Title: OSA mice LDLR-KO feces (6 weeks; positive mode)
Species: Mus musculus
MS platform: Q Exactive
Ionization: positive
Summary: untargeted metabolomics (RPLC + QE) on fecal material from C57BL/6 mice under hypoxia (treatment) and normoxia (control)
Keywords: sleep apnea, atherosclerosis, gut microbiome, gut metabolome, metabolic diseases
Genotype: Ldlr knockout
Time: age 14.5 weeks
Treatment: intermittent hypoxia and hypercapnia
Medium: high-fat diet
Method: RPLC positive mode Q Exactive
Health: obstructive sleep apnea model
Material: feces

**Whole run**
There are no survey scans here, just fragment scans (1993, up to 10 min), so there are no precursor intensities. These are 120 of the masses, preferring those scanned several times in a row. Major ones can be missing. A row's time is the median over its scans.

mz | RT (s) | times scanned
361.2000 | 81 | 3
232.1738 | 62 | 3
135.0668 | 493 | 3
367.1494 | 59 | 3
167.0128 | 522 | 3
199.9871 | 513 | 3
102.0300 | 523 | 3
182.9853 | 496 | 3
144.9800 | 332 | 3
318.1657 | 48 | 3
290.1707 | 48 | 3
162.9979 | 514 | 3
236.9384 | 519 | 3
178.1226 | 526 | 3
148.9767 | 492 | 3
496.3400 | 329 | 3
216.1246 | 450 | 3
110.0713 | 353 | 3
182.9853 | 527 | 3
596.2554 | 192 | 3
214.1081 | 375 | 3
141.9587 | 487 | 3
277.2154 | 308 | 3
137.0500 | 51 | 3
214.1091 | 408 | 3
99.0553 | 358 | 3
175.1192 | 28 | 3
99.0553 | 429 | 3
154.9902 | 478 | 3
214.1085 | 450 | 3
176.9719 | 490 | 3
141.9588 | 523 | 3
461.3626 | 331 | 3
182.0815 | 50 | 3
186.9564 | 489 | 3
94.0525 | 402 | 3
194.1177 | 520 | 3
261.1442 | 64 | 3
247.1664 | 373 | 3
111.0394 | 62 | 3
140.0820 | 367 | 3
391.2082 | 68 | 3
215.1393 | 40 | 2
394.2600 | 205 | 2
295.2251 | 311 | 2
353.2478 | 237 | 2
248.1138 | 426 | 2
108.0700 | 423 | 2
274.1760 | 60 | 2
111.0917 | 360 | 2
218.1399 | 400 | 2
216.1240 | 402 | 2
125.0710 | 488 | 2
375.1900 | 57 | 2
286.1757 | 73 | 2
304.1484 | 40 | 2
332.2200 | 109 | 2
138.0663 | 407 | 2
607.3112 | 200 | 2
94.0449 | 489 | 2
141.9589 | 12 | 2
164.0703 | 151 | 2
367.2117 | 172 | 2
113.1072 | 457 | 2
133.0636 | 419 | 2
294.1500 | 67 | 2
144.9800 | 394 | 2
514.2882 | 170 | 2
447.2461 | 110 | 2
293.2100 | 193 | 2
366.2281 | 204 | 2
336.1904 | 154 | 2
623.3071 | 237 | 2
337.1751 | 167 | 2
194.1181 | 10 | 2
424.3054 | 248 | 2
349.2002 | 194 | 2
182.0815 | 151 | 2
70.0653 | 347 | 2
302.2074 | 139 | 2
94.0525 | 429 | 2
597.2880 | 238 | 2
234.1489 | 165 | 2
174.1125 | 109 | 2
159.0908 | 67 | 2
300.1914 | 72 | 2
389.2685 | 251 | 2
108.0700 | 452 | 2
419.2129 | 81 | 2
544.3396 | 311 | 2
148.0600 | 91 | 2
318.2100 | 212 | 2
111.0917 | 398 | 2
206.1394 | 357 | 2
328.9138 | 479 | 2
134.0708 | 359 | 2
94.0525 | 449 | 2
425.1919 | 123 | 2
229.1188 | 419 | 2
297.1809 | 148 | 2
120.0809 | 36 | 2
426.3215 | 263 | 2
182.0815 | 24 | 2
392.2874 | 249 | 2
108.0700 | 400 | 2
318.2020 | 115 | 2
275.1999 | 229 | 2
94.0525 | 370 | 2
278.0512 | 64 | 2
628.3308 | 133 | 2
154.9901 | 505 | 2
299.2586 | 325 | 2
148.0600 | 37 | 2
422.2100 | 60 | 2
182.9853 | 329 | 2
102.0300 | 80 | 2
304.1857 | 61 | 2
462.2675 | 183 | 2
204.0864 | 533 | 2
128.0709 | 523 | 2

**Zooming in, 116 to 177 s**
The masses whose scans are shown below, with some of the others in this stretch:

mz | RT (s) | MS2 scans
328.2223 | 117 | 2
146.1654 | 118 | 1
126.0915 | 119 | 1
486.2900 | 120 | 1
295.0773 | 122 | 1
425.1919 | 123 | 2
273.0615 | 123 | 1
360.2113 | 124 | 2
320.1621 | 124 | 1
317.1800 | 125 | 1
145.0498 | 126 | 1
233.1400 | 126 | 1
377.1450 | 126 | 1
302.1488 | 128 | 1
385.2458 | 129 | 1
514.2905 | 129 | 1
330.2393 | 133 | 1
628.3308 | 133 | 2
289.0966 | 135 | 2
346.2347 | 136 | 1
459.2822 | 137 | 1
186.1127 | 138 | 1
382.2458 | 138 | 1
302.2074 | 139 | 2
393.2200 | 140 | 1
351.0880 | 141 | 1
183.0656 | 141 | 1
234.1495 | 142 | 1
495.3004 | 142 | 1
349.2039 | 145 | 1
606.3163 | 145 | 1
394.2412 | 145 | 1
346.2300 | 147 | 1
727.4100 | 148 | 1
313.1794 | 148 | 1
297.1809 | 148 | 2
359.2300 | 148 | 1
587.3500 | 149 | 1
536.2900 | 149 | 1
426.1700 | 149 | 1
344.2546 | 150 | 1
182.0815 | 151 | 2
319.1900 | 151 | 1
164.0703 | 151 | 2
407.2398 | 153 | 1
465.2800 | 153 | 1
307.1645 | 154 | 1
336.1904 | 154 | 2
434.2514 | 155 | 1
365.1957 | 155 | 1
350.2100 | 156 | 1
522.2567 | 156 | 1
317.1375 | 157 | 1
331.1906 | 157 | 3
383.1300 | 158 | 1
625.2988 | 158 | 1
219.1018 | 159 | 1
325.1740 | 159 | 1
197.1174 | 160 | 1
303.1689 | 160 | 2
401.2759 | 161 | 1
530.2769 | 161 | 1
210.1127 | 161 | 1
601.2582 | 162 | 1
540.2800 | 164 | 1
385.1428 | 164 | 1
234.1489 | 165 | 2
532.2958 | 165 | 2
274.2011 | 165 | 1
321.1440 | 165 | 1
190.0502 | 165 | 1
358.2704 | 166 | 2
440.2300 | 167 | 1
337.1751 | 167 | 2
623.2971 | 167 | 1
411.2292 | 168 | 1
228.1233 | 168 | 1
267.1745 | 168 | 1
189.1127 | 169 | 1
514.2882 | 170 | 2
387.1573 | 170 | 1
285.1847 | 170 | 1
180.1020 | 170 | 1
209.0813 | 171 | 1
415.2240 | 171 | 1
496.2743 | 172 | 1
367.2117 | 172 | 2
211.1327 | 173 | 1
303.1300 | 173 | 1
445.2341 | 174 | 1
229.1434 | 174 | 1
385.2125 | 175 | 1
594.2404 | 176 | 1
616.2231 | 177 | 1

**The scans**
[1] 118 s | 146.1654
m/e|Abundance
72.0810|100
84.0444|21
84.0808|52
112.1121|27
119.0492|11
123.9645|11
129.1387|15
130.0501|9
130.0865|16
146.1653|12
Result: Mass differences fit NH3 to 129.1387. Fragments: 129.1387 C7H17N2+, 72.0810 C4H10N+. Likely spermidine, NCCCCNCCCN (C7H19N3, [M+H]+). Some main peaks are unassigned, so the spectrum may be mixed.

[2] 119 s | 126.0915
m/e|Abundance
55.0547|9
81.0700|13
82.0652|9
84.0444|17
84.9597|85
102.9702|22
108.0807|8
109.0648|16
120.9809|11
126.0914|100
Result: Mass differences fit NH3 to 109.0648, C3H6 to 84.0444, CH3NO to 81.0700. Peaks explained: 109.0648 C7H9O+, 84.0444 C4H6NO+, 81.0700 C6H9+. Ion formula C7H12NO+; adduct and structure open.

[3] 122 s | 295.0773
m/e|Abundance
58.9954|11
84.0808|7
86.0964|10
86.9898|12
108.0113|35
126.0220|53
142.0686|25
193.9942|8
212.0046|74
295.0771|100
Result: Fragments: 212.0046 C5H10NO4S2+, 142.0686 C7H12NS+, 126.0220 C2H8NO3S+, 108.0113 C2H6NO2S+. C10H19N2O4S2+; most likely C10H18N2O4S2 as [M+H]+. No structure assigned. Estimated probability 0.81.
Possible structures for C10H18N2O4S2 [M+H]+ (probability): CCC(C)C1=NC(C(=O)NCCS(=O)(=O)O)CS1 48% | something else 52%

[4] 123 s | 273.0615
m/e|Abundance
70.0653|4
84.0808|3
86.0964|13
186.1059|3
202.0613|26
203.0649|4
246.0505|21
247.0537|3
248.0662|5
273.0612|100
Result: Mass differences fit HCN to 246.0505. Assigned ions: 246.0505 C11H8N3O4+, 202.0613 C10H8N3O2+. C12H9N4O4+; most likely C12H8N4O4 as [M+H]+. No structure assigned. Estimated probability 0.89.
Possible structures for C12H8N4O4 [M+H]+ (probability): 5-methyl-[1,3]benzodioxolo[5,6-g]pteridine-7,9-dione, Cn1c2nc(=O)[nH]c(=O)c-2nc2cc3c(cc21)OCO3 11% | 7-methyl-2,4-dioxo-1H-benzo[g]pteridine-8-carboxylic acid, Cc1cc2nc3c(=O)[nH]c(=O)[nH]c3nc2cc1C(=O)O 8% | 8-methyl-2,4-dioxo-1H-benzo[g]pteridine-7-carboxylic acid, Cc1cc2nc3[nH]c(=O)[nH]c(=O)c3nc2cc1C(=O)O 7% | something else 74%

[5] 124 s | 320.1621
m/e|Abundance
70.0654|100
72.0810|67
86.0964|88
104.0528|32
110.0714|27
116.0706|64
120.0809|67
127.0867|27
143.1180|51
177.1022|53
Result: Fragments: 86.0964 C5H12N+, 72.0810 C4H10N+, 70.0654 C4H8N+. Ion formula probably C13H26N3O4S+. Estimated probability 0.76.
Possible structures for C13H25N3O4S [M+H]+ (probability): Gly-Met-Ile, CCC(C)C(NC(=O)C(CCSC)NC(=O)CN)C(=O)O 12% | something else 88%

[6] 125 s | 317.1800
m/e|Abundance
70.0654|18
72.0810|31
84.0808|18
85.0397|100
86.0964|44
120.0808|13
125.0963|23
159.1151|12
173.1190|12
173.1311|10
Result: Ion formula probably C13H25N4O5+. Estimated probability 0.54.

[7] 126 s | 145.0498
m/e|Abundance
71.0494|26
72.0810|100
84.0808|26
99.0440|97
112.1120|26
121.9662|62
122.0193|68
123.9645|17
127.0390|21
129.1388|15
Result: Mass differences fit H2O to 127.0390, CH2O2 to 99.0440, C2H2O3 to 71.0494.

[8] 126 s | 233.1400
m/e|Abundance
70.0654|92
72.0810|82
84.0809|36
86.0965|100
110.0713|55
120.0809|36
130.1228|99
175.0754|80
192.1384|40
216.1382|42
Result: Formula candidates: C12H17N4O+, score 0.63. If C12H17N4O+: assigned product ions: 120.0809 C8H10N+, 110.0713 C5H8N3+, 86.0965 C5H12N+, 84.0809 C5H10N+, 72.0810 C4H10N+, 70.0654 C4H8N+.

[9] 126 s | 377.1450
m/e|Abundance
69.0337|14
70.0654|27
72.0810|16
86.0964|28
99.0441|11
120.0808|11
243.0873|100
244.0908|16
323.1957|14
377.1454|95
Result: Fragments: 86.0964 C5H12N+, 70.0654 C4H8N+. Likely Riboflavin, Cc1cc2nc3c(=O)[nH]c(=O)nc-3n(CC(O)C(O)C(O)CO)c2cc1C (C17H20N4O6, [M+H]+). Estimated probability 0.81.
Possible structures for C17H20N4O6 [M+H]+ (probability): Riboflavin, Cc1cc2nc3c(=O)[nH]c(=O)nc-3n(CC(O)C(O)C(O)CO)c2cc1C 81% | Cc1cc2nc3[nH]c(=O)n(CC(O)C(O)C(O)CO)c(=O)c3nc2cc1C 4% | something else 15%

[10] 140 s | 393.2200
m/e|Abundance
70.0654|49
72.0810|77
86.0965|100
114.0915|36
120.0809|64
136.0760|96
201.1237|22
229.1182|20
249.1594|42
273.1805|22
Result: Fragments with one fitting formula: 120.0809 C8H10N+, 86.0965 C5H12N+, 72.0810 C4H10N+, 70.0654 C4H8N+. Commonly read as 120.0809 (phenylalanine immonium), 86.0965 (leucine or isoleucine immonium), 70.0654 (proline immonium), though other structures fit.

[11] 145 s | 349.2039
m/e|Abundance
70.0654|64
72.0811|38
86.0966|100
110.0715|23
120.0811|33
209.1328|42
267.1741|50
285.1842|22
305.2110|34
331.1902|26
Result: Fragments with one fitting formula: 120.0811 C8H10N+, 86.0966 C5H12N+, 72.0811 C4H10N+, 70.0654 C4H8N+. Commonly read as 120.0811 (phenylalanine immonium), 86.0966 (leucine or isoleucine immonium), 70.0654 (proline immonium), though other structures fit.

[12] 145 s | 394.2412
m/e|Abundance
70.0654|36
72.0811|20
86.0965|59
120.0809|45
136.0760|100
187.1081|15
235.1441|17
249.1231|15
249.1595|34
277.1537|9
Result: Fragments with one fitting formula: 120.0809 C8H10N+, 86.0965 C5H12N+, 72.0811 C4H10N+, 70.0654 C4H8N+. Commonly read as 120.0809 (phenylalanine immonium), 86.0965 (leucine or isoleucine immonium), 70.0654 (proline immonium), though other structures fit.

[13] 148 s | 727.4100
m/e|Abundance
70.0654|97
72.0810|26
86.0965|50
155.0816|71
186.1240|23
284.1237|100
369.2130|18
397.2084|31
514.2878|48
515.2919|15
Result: Fragments with one fitting formula: 86.0965 C5H12N+, 72.0810 C4H10N+, 70.0654 C4H8N+. Commonly read as 86.0965 (leucine or isoleucine immonium), 70.0654 (proline immonium), though other structures fit.

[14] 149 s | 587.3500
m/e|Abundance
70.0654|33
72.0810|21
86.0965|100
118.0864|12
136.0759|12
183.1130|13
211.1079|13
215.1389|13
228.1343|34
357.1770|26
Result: Fragments with one fitting formula: 118.0864 C5H12NO2+, 86.0965 C5H12N+, 72.0810 C4H10N+, 70.0654 C4H8N+. Commonly read as 86.0965 (leucine or isoleucine immonium), 70.0654 (proline immonium), though other structures fit.

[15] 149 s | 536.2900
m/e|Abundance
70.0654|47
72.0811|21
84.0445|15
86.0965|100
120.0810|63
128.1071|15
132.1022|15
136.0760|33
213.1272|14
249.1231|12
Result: Fragments with one fitting formula: 120.0810 C8H10N+, 86.0965 C5H12N+, 84.0445 C4H6NO+, 72.0811 C4H10N+, 70.0654 C4H8N+. Commonly read as 120.0810 (phenylalanine immonium), 86.0965 (leucine or isoleucine immonium), 84.0445 (glutamate or glutamine fragment), though other structures fit.

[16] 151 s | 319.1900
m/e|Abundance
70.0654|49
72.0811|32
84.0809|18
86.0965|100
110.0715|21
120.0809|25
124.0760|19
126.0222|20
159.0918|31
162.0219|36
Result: Fragments with one fitting formula: 120.0809 C8H10N+, 86.0965 C5H12N+, 84.0809 C5H10N+, 72.0811 C4H10N+, 70.0654 C4H8N+. Commonly read as 120.0809 (phenylalanine immonium), 86.0965 (leucine or isoleucine immonium), 84.0809 (lysine or pipecolate immonium), though other structures fit.

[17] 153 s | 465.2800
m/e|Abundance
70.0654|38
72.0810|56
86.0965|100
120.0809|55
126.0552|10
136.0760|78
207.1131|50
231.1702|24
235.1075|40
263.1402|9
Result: Fragments with one fitting formula: 120.0809 C8H10N+, 86.0965 C5H12N+, 72.0810 C4H10N+, 70.0654 C4H8N+. Commonly read as 120.0809 (phenylalanine immonium), 86.0965 (leucine or isoleucine immonium), 70.0654 (proline immonium), though other structures fit. Formula candidates: C21H41N2O9+, score 0.14.

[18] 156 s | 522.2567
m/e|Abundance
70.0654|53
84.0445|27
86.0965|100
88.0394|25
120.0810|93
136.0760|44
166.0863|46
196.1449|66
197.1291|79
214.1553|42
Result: Peaks explained: 197.1291 C10H17N2O2+, 196.1449 C10H18N3O+, 166.0863 C9H12NO2+, 120.0810 C8H10N+, 86.0965 C5H12N+, 70.0654 C4H8N+. C24H36N5O8+; most likely C24H35N5O8 as [M+H]+. No structure assigned. Estimated probability 0.93.
Possible structures for C24H35N5O8 [M+H]+ (probability): CC(C)CC(NC(=O)C(N)CCC(N)=O)C(=O)NC(CC(=O)O)C(=O)NC(Cc1ccccc1)C(=O)O (in silico) 15% | CCC(C)C(NC(=O)C(N)CCC(N)=O)C(=O)NC(CC(=O)O)C(=O)NC(Cc1ccccc1)C(=O)O (in silico) 5% | something else 80%

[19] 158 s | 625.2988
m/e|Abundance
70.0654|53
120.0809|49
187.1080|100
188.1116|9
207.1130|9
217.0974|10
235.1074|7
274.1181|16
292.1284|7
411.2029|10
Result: Assigned product ions: 187.1080 C8H15N2O3+, 120.0809 C8H10N+, 70.0654 C4H8N+. C31H41N6O8+; most likely C31H40N6O8 as [M+H]+. No structure assigned. Estimated probability 0.99.
Possible structures for C31H40N6O8 [M+H]+ (probability): CC(NC(=O)C1CCCN1C(=O)C(Cc1ccccc1)NC(=O)CNC(=O)C(CO)NC(=O)C(N)Cc1ccccc1)C(=O)O (in silico) 21% | something else 79%

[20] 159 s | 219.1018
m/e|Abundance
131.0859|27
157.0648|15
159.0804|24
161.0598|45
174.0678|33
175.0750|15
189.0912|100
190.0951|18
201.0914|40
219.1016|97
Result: Peaks explained: 201.0914 C13H13O2+, 189.0912 C12H13O2+, 161.0598 C10H9O2+. Formula only (level 4): ion C13H15O3+; adduct uncertain.

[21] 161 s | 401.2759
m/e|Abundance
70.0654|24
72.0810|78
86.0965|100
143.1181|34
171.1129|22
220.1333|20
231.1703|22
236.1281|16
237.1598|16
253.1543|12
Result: Peaks explained: 86.0965 C5H12N+, 72.0810 C4H10N+. C19H37N4O5+; most likely C19H36N4O5 as [M+H]+. No structure assigned. Estimated probability 0.96.

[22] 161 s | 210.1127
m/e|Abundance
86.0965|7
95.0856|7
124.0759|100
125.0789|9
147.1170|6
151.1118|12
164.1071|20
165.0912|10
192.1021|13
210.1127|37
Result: Fragments: 192.1021 C11H14NO2+, 164.1071 C10H14NO+, 151.1118 C10H15O+, 124.0759 C7H10NO+. Ion formula C11H16NO3+; adduct and structure open. Estimated probability 1.00.

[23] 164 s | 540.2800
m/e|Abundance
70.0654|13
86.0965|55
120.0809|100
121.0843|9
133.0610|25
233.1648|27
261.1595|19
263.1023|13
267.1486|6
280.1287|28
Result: Assigned ions: 120.0809 C8H10N+, 86.0965 C5H12N+. Ion formula C28H38N5O6+; adduct and structure open. Estimated probability 0.95.

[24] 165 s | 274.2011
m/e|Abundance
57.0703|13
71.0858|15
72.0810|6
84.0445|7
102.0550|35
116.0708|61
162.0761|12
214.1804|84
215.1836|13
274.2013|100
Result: Peaks explained: 214.1804 C12H24NO2+, 116.0708 C5H10NO2+, 102.0550 C4H8NO2+, 71.0858 C5H11+. C14H28NO4+; most likely C14H27NO4 as [M+H]+. No structure assigned. Estimated probability 0.89. Likely class: Carboxylic acids and derivatives.

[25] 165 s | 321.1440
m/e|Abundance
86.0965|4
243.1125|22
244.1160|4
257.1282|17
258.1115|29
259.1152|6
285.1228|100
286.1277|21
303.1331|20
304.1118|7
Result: Peaks explained: 303.1331 C16H19N2O4+, 285.1228 C16H17N2O3+, 258.1115 C15H16NO3+, 243.1125 C14H15N2O2+. C16H21N2O5+; most likely C16H20N2O5 as [M+H]+. No structure assigned. Estimated probability 0.90.

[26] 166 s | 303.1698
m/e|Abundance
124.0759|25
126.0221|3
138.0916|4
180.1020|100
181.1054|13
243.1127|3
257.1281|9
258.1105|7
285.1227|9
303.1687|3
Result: Assigned ions: 257.1281 C15H17N2O2+, 180.1020 C10H14NO2+, 124.0759 C7H10NO+. Ion formula probably C17H23N2O3+. Estimated probability 0.53.

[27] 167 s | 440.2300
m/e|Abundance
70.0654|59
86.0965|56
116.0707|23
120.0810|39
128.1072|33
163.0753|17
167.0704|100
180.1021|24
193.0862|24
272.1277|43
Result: Fragments: 180.1021 C10H14NO2+, 167.0704 C9H11O3+. Ion formula C22H34NO8+; adduct and structure open. Estimated probability 1.00.

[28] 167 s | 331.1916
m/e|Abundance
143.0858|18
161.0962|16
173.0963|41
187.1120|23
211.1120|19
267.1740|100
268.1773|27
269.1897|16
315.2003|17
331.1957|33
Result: Mass differences fit CH2O2 + H2O to 267.1740. Fragments with one fitting formula: 143.0858 C11H11+.

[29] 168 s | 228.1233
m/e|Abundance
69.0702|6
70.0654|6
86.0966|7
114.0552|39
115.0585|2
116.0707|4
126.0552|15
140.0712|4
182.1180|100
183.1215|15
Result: Fragments: 182.1180 C10H16NO2+, 126.0552 C6H8NO2+, 114.0552 C5H8NO2+, 86.0966 C5H12N+. C11H18NO4+; most likely C11H17NO4 as [M+H]+. No structure assigned. Estimated probability 0.97.
Possible structures for C11H17NO4 [M+H]+ (probability): 2-(2,6-dioxopiperidin-1-yl)-4-methylpentanoic acid, CC(C)CC(C(=O)O)N1C(=O)CCCC1=O 14% | 2-(2,6-dioxopiperidin-1-yl)-3-methylpentanoic acid, CCC(C)C(C(=O)O)N1C(=O)CCCC1=O 14% | 2-(2,6-dioxopiperidin-1-yl)hexanoic acid, CCCCC(C(=O)O)N1C(=O)CCCC1=O 8% | something else 64%

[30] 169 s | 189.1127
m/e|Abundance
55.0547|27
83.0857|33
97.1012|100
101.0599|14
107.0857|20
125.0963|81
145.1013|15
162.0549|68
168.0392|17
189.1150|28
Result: Assigned ions: 125.0963 C8H13O+, 97.1012 C7H13+. C9H17O4+; most likely C9H16O4 as [M+H]+. No structure assigned. Estimated probability 0.90. Likely class: Fatty Acyls.
Possible structures for C9H16O4 [M+H]+ (probability): Azelaic acid, O=C(O)CCCCCCCC(=O)O 47% | 3-ethylheptanedioic acid, CCC(CCCC(=O)O)CC(=O)O 3% | 3,4-dimethylheptanedioic acid, CC(CCC(=O)O)C(C)CC(=O)O 3% | something else 47%

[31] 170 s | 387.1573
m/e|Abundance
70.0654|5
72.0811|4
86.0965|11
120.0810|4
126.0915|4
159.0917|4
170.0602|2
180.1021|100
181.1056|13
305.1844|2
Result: Fragments with one fitting formula: 86.0965 C5H12N+. Formula candidates: C17H27N2O6S+, score 0.10.

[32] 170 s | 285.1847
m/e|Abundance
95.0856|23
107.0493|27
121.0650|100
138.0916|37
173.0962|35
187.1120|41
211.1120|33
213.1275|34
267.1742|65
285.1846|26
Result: Peaks explained: 267.1742 C19H23O+, 121.0650 C8H9O+. Level 4: C19H25O2+.

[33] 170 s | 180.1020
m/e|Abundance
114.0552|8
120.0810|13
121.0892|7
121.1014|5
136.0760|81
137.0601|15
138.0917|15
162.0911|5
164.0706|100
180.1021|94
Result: Assigned product ions: 164.0706 C9H10NO2+, 136.0760 C8H10NO+. Ion formula C10H14NO2+; adduct and structure open. Estimated probability 0.99.

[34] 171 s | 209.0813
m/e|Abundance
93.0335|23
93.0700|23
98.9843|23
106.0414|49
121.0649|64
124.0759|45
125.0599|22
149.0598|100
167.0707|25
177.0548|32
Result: Peaks explained: 177.0548 C10H9O3+, 149.0598 C9H9O2+, 121.0649 C8H9O+. Ion formula C11H13O4+; adduct and structure open. Estimated probability 1.00.

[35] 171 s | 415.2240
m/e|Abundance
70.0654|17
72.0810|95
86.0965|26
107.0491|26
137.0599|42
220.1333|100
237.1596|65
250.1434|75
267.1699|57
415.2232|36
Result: Assigned ions: 267.1699 C14H23N2O3+, 250.1434 C14H20NO3+, 237.1596 C13H21N2O2+, 220.1333 C13H18NO2+, 137.0599 C8H9O2+, 72.0810 C4H10N+. C23H31N2O5+; most likely C23H30N2O5 as [M+H]+. No structure assigned. Estimated probability 0.99.
Possible structures for C23H30N2O5 [M+H]+ (probability): COc1cc(CCC(=O)NCCCCNC(=O)CCc2ccc(O)cc2)ccc1O (in silico) 21% | something else 79%

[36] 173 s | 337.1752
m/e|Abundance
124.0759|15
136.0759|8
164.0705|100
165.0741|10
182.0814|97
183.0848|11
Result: Ion formula probably C17H25N2O5+. Another ion of the same compound would help confirm this. Estimated probability 0.83.

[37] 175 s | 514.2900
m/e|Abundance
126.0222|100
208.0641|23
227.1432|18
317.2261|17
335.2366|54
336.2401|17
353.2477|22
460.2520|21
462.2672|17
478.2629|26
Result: Unassigned.

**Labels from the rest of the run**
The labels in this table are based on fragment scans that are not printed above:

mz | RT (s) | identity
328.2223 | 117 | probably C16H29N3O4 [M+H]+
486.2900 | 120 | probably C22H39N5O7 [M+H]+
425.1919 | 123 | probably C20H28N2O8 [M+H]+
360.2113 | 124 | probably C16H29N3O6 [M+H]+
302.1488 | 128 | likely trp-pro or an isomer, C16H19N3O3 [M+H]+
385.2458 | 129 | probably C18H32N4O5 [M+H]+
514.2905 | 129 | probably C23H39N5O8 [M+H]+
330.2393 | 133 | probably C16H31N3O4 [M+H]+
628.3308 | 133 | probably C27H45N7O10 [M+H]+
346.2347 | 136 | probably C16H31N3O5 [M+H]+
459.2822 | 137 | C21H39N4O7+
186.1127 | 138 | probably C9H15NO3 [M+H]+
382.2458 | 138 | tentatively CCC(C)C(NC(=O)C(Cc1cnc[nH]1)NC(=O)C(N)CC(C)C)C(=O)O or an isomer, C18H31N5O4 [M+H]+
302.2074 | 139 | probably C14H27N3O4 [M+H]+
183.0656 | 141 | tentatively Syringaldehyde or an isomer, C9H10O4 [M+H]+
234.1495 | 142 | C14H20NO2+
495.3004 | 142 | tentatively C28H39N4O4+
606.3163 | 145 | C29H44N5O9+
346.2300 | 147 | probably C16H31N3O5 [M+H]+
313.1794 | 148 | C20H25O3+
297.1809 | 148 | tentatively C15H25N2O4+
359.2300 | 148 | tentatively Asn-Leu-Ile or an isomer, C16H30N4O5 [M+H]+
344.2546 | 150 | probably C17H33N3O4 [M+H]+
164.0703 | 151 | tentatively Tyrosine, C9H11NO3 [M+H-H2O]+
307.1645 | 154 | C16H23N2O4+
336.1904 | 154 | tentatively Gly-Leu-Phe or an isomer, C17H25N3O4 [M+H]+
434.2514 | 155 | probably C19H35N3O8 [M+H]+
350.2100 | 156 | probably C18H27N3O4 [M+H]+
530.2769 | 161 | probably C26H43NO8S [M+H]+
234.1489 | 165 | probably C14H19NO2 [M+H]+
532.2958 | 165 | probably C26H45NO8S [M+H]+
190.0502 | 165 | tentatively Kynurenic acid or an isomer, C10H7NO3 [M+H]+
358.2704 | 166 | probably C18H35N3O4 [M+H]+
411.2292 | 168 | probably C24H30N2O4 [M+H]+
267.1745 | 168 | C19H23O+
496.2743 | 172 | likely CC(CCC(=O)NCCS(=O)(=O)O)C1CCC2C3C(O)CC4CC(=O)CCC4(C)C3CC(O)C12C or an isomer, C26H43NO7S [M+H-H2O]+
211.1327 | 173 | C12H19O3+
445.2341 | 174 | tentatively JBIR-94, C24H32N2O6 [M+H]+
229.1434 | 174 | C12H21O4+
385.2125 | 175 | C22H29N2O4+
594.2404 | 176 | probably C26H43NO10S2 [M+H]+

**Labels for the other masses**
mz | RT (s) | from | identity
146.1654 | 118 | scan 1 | likely spermidine, C7H19N3 [M+H]+ (the spectrum may be mixed)
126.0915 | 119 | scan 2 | probably C7H12NO+
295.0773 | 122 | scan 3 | probably C10H18N2O4S2 [M+H]+
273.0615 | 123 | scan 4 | probably C12H8N4O4 [M+H]+
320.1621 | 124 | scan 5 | tentatively C13H26N3O4S+
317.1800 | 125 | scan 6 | tentatively C13H25N4O5+
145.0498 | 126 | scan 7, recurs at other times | unknown (perhaps background, or a peak's tail)
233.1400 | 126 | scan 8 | unknown
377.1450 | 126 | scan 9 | likely Riboflavin, C17H20N4O6 [M+H]+
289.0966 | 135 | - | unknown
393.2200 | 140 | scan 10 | unknown
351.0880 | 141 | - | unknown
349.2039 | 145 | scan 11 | unknown
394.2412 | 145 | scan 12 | unknown
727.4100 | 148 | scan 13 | unknown
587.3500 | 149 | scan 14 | unknown
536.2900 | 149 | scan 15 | unknown
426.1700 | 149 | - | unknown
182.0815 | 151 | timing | probably [M+H]+ of the molecule that gives 164.0703 (tentatively Tyrosine)
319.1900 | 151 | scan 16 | unknown
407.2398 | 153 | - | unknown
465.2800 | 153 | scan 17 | unknown
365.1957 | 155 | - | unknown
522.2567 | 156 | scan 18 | probably C24H35N5O8 [M+H]+
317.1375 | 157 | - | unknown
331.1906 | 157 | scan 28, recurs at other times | unknown (perhaps background, or a peak's tail)
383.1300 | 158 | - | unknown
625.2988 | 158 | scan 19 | probably C31H40N6O8 [M+H]+
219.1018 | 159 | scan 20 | C13H15O3+
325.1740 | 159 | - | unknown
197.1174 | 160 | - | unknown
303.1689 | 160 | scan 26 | tentatively C17H23N2O3+
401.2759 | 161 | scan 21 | probably C19H36N4O5 [M+H]+
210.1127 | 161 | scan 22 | C11H16NO3+
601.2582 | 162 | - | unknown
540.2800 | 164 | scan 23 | C28H38N5O6+
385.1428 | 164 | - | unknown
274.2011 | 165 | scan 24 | probably C14H27NO4 [M+H]+
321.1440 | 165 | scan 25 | probably C16H20N2O5 [M+H]+
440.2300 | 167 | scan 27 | C22H34NO8+
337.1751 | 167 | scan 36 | tentatively C17H25N2O5+
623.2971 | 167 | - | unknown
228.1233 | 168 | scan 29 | probably C11H17NO4 [M+H]+
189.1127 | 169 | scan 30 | probably C9H16O4 [M+H]+
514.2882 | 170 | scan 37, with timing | probably [M+H]+ of the molecule that gives 496.2743 (C26H43NO7S)
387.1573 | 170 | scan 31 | unknown
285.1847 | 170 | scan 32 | C19H25O2+
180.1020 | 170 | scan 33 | C10H14NO2+
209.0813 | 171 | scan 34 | C11H13O4+
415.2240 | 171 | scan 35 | probably C23H30N2O5 [M+H]+
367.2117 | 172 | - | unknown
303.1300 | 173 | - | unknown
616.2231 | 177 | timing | probably [M+Na]+ of the molecule that gives 594.2404 (C26H43NO10S2)

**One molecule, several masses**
- At 151 s, 2 masses probably come from one molecule, tentatively Tyrosine (C9H11NO3): 164.0703 [M+H-H2O]+ and 182.0815 [M+H]+.
- At 172 s, 2 masses probably come from one molecule, likely CC(CCC(=O)NCCS(=O)(=O)O)C1CCC2C3C(O)CC4CC(=O)CCC4(C)C3CC(O)C12C or an isomer (C26H43NO7S): 496.2743 [M+H-H2O]+ and 514.2882 [M+H]+.
- At 176 s, 2 masses probably come from one molecule, C26H43NO10S2: 594.2404 [M+H]+ and 616.2231 [M+Na]+.